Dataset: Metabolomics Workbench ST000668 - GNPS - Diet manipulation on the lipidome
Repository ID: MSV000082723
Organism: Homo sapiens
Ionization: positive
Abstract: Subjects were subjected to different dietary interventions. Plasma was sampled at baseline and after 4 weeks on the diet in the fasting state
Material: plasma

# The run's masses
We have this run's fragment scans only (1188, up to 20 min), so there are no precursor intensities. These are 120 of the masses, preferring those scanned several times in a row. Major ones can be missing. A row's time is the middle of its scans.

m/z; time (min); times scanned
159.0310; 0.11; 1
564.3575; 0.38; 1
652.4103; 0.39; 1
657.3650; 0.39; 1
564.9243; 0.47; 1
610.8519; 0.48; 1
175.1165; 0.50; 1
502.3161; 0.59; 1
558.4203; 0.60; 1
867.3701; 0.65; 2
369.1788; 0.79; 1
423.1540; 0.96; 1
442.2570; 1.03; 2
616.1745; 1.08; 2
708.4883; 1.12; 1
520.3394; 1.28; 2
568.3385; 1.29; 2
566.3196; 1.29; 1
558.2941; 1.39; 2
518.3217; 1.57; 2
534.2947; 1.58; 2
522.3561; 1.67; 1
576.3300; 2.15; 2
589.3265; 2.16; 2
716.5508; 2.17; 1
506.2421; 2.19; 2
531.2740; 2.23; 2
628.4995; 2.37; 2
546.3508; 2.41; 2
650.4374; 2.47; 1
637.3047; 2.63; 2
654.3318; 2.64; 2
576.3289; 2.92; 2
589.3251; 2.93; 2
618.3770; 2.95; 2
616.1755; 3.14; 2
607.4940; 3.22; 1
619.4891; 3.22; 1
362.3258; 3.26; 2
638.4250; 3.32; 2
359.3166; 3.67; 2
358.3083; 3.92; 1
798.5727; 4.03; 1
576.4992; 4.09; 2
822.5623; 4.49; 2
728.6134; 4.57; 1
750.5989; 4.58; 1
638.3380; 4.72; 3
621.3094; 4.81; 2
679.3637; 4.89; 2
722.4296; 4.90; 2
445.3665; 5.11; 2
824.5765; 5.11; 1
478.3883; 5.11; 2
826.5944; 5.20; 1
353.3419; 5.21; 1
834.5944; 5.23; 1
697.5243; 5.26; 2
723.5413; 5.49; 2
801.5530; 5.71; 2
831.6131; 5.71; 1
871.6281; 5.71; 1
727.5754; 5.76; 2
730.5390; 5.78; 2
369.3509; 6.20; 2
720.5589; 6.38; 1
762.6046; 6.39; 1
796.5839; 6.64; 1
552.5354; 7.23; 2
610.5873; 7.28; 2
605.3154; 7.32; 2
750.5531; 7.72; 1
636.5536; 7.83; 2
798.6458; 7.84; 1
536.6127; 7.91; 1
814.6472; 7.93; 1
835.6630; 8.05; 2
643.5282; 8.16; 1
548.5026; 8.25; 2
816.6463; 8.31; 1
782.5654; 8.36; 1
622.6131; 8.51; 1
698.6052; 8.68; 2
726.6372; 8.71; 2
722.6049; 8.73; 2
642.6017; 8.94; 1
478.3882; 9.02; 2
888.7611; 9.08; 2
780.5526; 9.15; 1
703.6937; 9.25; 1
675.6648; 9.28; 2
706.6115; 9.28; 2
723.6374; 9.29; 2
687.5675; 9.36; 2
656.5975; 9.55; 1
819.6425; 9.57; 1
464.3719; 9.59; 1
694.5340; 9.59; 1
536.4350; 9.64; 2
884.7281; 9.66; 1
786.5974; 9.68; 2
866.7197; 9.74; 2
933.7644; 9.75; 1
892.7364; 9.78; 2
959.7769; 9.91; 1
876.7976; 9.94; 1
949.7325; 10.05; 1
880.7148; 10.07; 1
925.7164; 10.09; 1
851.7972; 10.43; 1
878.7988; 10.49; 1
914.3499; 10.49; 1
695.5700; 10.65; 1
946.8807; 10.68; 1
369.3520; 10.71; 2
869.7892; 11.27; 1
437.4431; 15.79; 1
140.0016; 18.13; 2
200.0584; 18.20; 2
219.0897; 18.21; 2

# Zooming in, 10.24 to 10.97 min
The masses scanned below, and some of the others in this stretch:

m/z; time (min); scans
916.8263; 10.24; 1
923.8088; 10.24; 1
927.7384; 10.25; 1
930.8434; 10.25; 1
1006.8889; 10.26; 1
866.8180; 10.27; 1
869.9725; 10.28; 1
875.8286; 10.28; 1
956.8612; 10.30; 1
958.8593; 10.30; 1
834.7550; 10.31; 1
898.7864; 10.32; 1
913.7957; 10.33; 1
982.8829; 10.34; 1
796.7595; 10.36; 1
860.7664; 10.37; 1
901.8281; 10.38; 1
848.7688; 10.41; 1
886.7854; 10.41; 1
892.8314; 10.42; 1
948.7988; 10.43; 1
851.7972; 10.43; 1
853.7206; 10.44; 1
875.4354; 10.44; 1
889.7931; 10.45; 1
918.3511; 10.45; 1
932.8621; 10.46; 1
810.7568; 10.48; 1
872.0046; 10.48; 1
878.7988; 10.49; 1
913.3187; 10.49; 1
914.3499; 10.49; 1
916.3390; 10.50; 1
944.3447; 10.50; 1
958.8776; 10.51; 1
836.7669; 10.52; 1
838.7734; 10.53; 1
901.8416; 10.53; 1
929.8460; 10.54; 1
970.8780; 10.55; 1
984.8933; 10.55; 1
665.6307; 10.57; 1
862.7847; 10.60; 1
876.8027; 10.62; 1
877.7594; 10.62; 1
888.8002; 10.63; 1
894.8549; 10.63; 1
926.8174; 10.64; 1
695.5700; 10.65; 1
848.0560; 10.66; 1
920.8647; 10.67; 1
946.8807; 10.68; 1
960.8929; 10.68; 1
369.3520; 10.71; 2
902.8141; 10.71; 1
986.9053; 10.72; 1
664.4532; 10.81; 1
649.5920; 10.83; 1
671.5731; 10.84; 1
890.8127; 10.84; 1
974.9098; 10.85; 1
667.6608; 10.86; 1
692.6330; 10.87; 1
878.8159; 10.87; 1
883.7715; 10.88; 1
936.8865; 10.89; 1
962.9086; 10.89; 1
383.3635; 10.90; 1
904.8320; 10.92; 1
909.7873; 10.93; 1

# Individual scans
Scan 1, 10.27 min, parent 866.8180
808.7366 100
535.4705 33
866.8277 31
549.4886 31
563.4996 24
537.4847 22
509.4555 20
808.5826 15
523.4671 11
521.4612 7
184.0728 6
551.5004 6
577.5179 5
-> Ion formula probably C54H108NO6+. (p = 0.74). Class: Glycerolipids.
Peak formulas, by exact mass: 509.4555 C32H61O4+; 537.4847 C34H65O4+; 551.5004 C35H67O4+; 808.7366 C50H98NO6+

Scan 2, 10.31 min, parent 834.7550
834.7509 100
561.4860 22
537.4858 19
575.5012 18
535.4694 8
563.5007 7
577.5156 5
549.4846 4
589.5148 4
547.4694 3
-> Level 3: TG 49:2 | C52H96O6 | [M+NH4]+. Only the total of carbons and double bonds is known.
Peak formulas, by exact mass: 535.4694 C34H63O4+; 537.4858 C34H65O4+; 547.4694 C35H63O4+; 549.4846 C35H65O4+; 561.4860 C36H65O4+; 563.5007 C36H67O4+; 575.5012 C37H67O4+; 577.5156 C37H69O4+; 589.5148 C38H69O4+; 834.7509 C52H100NO6+ precursor

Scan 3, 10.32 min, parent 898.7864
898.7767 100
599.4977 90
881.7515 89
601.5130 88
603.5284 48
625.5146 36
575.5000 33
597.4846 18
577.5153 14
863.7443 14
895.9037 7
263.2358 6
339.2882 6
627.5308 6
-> [M+NH4]+ of TG 54:5, C57H100O6 (rule-based lipid annotation).
Peak formulas, by exact mass: 263.2358 C18H31O+; 339.2882 C21H39O3+; 575.5000 C37H67O4+; 577.5153 C37H69O4+; 597.4846 C39H65O4+; 625.5146 C41H69O4+; 627.5308 C41H71O4+; 863.7443 C57H99O5+; 881.7515 C57H101O6+; 898.7767 C57H104NO6+ precursor

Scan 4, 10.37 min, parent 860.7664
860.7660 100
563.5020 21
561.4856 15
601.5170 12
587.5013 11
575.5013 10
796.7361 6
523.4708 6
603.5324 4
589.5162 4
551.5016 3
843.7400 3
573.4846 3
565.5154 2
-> Ion formula C54H102NO6+; adduct and structure open. (p = 1.00). Class: Glycerolipids.
Peak formulas, by exact mass: 523.4708 C33H63O4+; 551.5016 C35H67O4+; 561.4856 C36H65O4+; 563.5020 C36H67O4+; 565.5154 C36H69O4+; 573.4846 C37H65O4+; 575.5013 C37H67O4+; 587.5013 C38H67O4+; 589.5162 C38H69O4+; 601.5170 C39H69O4+; 603.5324 C39H71O4+; 796.7361 C49H98NO6+; 843.7400 C54H99O6+; 860.7660 C54H102NO6+ precursor

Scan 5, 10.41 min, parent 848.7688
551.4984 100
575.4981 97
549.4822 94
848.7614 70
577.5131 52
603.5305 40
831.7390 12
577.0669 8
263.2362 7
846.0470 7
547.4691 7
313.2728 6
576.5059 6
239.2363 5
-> [M+NH4]+ of TG 50:2, C53H98O6 (rule-based lipid annotation).
Peak formulas, by exact mass: 239.2363 C16H31O+; 263.2362 C18H31O+; 313.2728 C19H37O3+; 547.4691 C35H63O4+; 603.5305 C39H71O4+; 831.7390 C53H99O6+; 848.7614 C53H102NO6+ precursor

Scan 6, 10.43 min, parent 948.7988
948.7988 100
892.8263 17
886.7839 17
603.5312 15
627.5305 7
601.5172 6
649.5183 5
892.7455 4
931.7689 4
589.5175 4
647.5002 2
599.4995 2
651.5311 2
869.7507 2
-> Ion formula C61H106NO6+; adduct and structure open. (p = 0.99). Class: Glycerolipids.
Peak formulas, by exact mass: 589.5175 C38H69O4+; 599.4995 C39H67O4+; 601.5172 C39H69O4+; 603.5312 C39H71O4+; 627.5305 C41H71O4+; 647.5002 C43H67O4+; 649.5183 C43H69O4+; 651.5311 C43H71O4+; 892.7455 C58H100O6+•; 931.7689 C61H103O6+; 948.7988 C61H106NO6+ precursor

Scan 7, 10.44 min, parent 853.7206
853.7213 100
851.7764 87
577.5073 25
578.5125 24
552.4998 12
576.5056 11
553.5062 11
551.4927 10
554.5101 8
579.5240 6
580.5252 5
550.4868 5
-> Elutes with scan 5, and together they fit one molecule, C53H98O6, as [M+NH4]+ there and [M+Na]+ here. So this ion is probably C53H98NaO6+.

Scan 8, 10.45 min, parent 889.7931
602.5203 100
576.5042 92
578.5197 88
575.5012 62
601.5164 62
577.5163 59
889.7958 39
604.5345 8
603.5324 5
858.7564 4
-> Ion formula probably C55H105N2O6+. This ion alone may not settle the call. (p = 0.72).
Peak formulas, by exact mass: 858.7564 C54H100NO6+; 889.7958 C55H105N2O6+ precursor

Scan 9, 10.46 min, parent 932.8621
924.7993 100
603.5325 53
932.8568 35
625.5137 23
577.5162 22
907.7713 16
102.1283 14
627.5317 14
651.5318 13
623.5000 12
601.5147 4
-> Ion formula C59H114NO6+; adduct and structure open. Some main peaks are unassigned, so the spectrum may be mixed.

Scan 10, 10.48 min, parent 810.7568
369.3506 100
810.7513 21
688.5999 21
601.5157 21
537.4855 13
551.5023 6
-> Ion formula probably C50H100NO6+.
Peak formulas, by exact mass: 369.3506 C27H45+; 537.4855 C34H65O4+; 551.5023 C35H67O4+; 810.7513 C50H100NO6+ precursor

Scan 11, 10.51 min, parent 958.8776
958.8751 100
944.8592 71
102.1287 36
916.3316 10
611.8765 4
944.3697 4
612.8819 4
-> Ion formula probably C61H116NO6+. (p = 0.62).
Peak formulas, by exact mass: 944.8592 C60H114NO6+; 958.8751 C61H116NO6+ precursor

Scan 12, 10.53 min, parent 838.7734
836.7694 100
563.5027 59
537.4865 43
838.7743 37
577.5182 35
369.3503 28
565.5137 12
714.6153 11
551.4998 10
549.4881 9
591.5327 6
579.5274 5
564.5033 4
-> Ion formula probably C52H102NO6+.

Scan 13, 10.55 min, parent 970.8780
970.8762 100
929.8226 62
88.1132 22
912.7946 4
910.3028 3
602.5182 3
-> Ion formula probably C62H116NO6+.

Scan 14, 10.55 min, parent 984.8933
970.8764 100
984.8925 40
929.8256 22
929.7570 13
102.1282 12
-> Ion formula probably C63H118NO6+. (p = 0.81).
Peak formulas, by exact mass: 970.8764 C62H116NO6+; 984.8925 C63H118NO6+ precursor

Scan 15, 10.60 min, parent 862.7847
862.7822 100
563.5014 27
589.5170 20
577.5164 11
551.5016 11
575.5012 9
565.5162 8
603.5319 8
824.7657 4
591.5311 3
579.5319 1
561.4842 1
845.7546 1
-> Lipid: TG 51:2 (C54H100O6, [M+NH4]+). Sum composition; the individual chains are not resolved.
Peak formulas, by exact mass: 551.5016 C35H67O4+; 561.4842 C36H65O4+; 563.5014 C36H67O4+; 565.5162 C36H69O4+; 575.5012 C37H67O4+; 577.5164 C37H69O4+; 579.5319 C37H71O4+; 589.5170 C38H69O4+; 591.5311 C38H71O4+; 603.5319 C39H71O4+; 824.7657 C51H102NO6+; 845.7546 C54H101O6+; 862.7822 C54H104NO6+ precursor

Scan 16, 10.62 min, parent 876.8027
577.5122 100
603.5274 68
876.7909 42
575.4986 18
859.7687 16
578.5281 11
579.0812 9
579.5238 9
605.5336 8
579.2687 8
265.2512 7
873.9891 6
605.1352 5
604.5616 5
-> Ion formula probably C55H106NO6+. This spectrum alone may not be enough to confirm it.

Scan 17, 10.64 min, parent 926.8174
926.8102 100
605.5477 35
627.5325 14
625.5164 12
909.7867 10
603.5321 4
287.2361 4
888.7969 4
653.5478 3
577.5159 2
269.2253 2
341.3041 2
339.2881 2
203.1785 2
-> triacylglycerol; TG 56:5; C59H104O6; [M+NH4]+.
Peak formulas, by exact mass: 203.1785 C15H23+; 269.2253 C20H29+; 287.2361 C20H31O+; 339.2881 C21H39O3+; 341.3041 C21H41O3+; 577.5159 C37H69O4+; 603.5321 C39H71O4+; 605.5477 C39H73O4+; 625.5164 C41H69O4+; 627.5325 C41H71O4+; 653.5478 C43H73O4+; 888.7969 C56H106NO6+; 909.7867 C59H105O6+; 926.8102 C59H108NO6+ precursor

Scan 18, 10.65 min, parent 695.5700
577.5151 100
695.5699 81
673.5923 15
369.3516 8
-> Ion formula probably C47H76NaO2+. This ion alone may not settle the call. Some main peaks are unassigned, so the spectrum may be mixed.

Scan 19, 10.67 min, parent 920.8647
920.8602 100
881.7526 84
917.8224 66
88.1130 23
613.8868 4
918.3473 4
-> Ion formula probably C58H114NO6+. This scan alone may not settle the call. Some main peaks are unassigned, so the spectrum may be mixed.

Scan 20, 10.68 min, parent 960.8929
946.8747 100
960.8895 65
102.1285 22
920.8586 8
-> Ion formula probably C61H118NO6+. (p = 0.80).
Peak formulas, by exact mass: 920.8586 C58H114NO6+; 946.8747 C60H116NO6+; 960.8895 C61H118NO6+ precursor

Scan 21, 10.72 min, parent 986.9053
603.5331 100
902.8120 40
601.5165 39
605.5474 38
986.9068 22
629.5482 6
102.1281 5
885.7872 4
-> Ion formula C63H120NO6+; adduct and structure open. (p = 0.99). Class: Glycerolipids.
Peak formulas, by exact mass: 601.5165 C39H69O4+; 603.5331 C39H71O4+; 605.5474 C39H73O4+; 629.5482 C41H73O4+; 885.7872 C57H105O6+; 902.8120 C57H108NO6+; 986.9068 C63H120NO6+ precursor

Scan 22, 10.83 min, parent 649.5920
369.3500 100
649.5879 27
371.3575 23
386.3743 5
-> Tentatively the lipid CE 18:2 (C45H76O2, [M+H]+). (p = 0.55).
Peak formulas, by exact mass: 369.3500 C27H45+; 649.5879 C45H77O2+ precursor

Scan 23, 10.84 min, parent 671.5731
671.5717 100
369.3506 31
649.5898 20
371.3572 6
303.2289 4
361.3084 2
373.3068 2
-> Appears at about the same time as scan 22, and together they fit one molecule, C45H76O2, as [M+H]+ there and [M+Na]+ here. Tentatively the lipid CE 18:2 (C45H76O2, [M+Na]+). This ion alone may not settle the call. (p = 0.53).
Peak formulas, by exact mass: 303.2289 C18H32NaO2+; 671.5717 C45H76NaO2+ precursor

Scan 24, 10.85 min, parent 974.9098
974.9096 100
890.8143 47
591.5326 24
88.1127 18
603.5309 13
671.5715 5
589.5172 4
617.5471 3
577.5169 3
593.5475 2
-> Ion formula C62H120NO6+; adduct and structure open. (p = 1.00). Class: Glycerolipids.
Peak formulas, by exact mass: 577.5169 C37H69O4+; 589.5172 C38H69O4+; 591.5326 C38H71O4+; 593.5475 C38H73O4+; 603.5309 C39H71O4+; 617.5471 C40H73O4+; 890.8143 C56H108NO6+; 974.9096 C62H120NO6+ precursor

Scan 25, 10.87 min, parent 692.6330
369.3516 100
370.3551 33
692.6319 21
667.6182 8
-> Level 3: CE 20:3 | C47H78O2 | [M+NH4]+.
Peak formulas, by exact mass: 369.3516 C27H45+; 692.6319 C47H82NO2+ precursor

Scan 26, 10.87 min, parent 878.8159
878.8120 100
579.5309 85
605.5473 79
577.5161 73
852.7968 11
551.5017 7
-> Level 3: TG 52:1 | C55H104O6 | [M+NH4]+.
Peak formulas, by exact mass: 551.5017 C35H67O4+; 577.5161 C37H69O4+; 579.5309 C37H71O4+; 605.5473 C39H73O4+; 852.7968 C53H106NO6+; 878.8120 C55H108NO6+ precursor

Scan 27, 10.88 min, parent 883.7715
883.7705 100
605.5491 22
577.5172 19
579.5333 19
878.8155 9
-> Appears at about the same time as scan 26, and together they fit one molecule, C55H104O6, as [M+NH4]+ there and [M+Na]+ here. So this ion is probably C55H104NaO6+.

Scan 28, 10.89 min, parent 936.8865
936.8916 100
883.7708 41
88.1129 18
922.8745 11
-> Ion formula probably C59H118NO6+. This scan alone may not settle the call.

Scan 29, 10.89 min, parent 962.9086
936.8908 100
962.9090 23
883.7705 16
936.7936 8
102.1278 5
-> Ion formula probably C61H120NO6+. (p = 0.79).
Peak formulas, by exact mass: 936.8908 C59H118NO6+; 962.9090 C61H120NO6+ precursor

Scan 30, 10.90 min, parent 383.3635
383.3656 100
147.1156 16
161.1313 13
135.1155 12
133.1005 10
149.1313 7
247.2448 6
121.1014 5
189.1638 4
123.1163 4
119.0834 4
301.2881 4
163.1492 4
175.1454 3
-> Ion formula probably C28H47+. (p = 0.88).
Chance of each structure: Campesterol, CC(C)C(C)CCC(C)C1CCC2C3CC=C4CC(O)CCC4(C)C3CCC12C as [M+H-H2O]+ (0.10); 6alpha-hydroxycampestanol, CC(C)C(C)CCC(C)C1CCC2C3CC(O)C4CC(O)CCC4(C)C3CCC12C as [M+H-2H2O]+ (0.10); C=C1CCC2(C)C(=CCC3C2CCC2(C)C(C(C)CCCC(C)C)CCC32)C1 as [M+H]+ (0.05); CC(C)CCCCC(C)C1CCC2C3CC=C4CC(O)CCC4(C)C3CCC12C as [M+H-H2O]+ (in silico) (0.04); CC(CCCC(C)(C)C)C1CCC2C3CC=C4CC(O)CCC4(C)C3CCC12C as [M+H-H2O]+ (0.04); other (0.67)
Peak formulas, by exact mass: 121.1014 C9H13+; 123.1163 C9H15+; 133.1005 C10H13+; 135.1155 C10H15+; 147.1156 C11H15+; 149.1313 C11H17+; 161.1313 C12H17+; 189.1638 C14H21+; 301.2881 C22H37+; 383.3656 C28H47+ precursor

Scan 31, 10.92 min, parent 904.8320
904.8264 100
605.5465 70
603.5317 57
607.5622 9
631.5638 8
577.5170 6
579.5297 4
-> Level 3: TG 54:2 | C57H106O6 | [M+NH4]+. Only the total of carbons and double bonds is known.
Peak formulas, by exact mass: 577.5170 C37H69O4+; 579.5297 C37H71O4+; 603.5317 C39H71O4+; 605.5465 C39H73O4+; 607.5622 C39H75O4+; 631.5638 C41H75O4+; 904.8264 C57H110NO6+ precursor

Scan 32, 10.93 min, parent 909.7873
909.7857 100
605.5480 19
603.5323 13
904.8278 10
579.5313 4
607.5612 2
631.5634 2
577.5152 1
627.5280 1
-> Appears at about the same time as scan 31, and the two masses fit one molecule, C57H106O6, as [M+NH4]+ there and [M+Na]+ here. The ion is then C57H106NaO6+.
Peak formulas, by exact mass: 627.5280 C39H72NaO4+; 909.7857 C57H106NaO6+ precursor

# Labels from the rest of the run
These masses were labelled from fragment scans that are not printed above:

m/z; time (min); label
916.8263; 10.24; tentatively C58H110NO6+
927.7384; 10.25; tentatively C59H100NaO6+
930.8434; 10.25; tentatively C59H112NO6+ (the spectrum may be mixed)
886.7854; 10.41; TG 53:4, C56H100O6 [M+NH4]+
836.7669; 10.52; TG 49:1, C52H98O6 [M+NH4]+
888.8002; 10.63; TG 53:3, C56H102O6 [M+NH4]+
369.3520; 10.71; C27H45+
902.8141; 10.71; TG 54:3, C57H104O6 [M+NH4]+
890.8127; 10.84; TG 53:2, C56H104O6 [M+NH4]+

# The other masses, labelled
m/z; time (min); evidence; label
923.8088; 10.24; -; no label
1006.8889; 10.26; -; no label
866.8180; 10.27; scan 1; tentatively C54H108NO6+
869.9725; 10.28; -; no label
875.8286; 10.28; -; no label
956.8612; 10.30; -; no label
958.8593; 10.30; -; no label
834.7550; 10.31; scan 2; TG 49:2, C52H96O6 [M+NH4]+
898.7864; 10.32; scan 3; TG 54:5, C57H100O6 [M+NH4]+
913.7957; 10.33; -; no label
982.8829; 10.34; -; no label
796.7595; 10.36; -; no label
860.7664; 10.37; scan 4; C54H102NO6+
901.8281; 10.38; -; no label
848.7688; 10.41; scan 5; TG 50:2, C53H98O6 [M+NH4]+
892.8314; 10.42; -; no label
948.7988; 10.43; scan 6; C61H106NO6+
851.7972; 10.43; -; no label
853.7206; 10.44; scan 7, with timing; probably [M+Na]+ of the molecule that gives 848.7688 (TG 50:2)
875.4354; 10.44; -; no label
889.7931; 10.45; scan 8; tentatively C55H105N2O6+
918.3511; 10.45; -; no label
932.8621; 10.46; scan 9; probably C59H114NO6+ (the spectrum may be mixed)
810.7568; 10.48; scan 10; tentatively C50H100NO6+
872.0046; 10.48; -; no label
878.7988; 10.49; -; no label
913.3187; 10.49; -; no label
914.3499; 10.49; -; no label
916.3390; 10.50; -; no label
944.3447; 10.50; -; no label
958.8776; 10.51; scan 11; tentatively C61H116NO6+
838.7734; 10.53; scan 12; perhaps an isotope peak of C52H102NO6+
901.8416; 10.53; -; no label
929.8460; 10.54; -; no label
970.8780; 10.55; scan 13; tentatively C62H116NO6+
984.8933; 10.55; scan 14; tentatively C63H118NO6+
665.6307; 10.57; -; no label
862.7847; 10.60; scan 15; TG 51:2, C54H100O6 [M+NH4]+
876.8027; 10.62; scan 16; tentatively C55H106NO6+
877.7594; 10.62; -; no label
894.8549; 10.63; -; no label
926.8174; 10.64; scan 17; TG 56:5, C59H104O6 [M+NH4]+
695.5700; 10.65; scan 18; tentatively C47H76NaO2+ (the spectrum may be mixed)
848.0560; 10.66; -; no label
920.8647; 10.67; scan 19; tentatively C58H114NO6+ (the spectrum may be mixed)
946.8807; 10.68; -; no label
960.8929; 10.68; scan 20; tentatively C61H118NO6+
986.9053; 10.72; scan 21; C63H120NO6+
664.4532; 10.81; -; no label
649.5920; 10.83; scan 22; tentatively CE 18:2, C45H76O2 [M+H]+
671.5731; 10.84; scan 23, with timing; probably [M+Na]+ of the molecule that gives 649.5920 (tentatively CE 18:2)
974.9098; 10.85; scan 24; C62H120NO6+
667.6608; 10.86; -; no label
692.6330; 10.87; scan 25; CE 20:3, C47H78O2 [M+NH4]+
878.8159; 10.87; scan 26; TG 52:1, C55H104O6 [M+NH4]+
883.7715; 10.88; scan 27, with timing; probably [M+Na]+ of the molecule that gives 878.8159 (TG 52:1)
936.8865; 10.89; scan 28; tentatively C59H118NO6+
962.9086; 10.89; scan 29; tentatively C61H120NO6+
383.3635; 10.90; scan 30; tentatively C28H47+
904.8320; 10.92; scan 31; TG 54:2, C57H106O6 [M+NH4]+
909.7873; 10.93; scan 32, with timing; probably [M+Na]+ of the molecule that gives 904.8320 (TG 54:2)

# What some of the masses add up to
- At 10.41 min, 2 masses probably come from one molecule, TG 50:2 (C53H98O6): 848.7688 [M+NH4]+ and 853.7206 [M+Na]+.
- At 10.83 min, 2 masses probably come from one molecule, tentatively CE 18:2 (C45H76O2): 649.5920 [M+H]+ and 671.5731 [M+Na]+.
- At 10.87 min, 2 masses probably come from one molecule, TG 52:1 (C55H104O6): 878.8159 [M+NH4]+ and 883.7715 [M+Na]+.
- At 10.92 min, 2 masses probably come from one molecule, TG 54:2 (C57H106O6): 904.8320 [M+NH4]+ and 909.7873 [M+Na]+.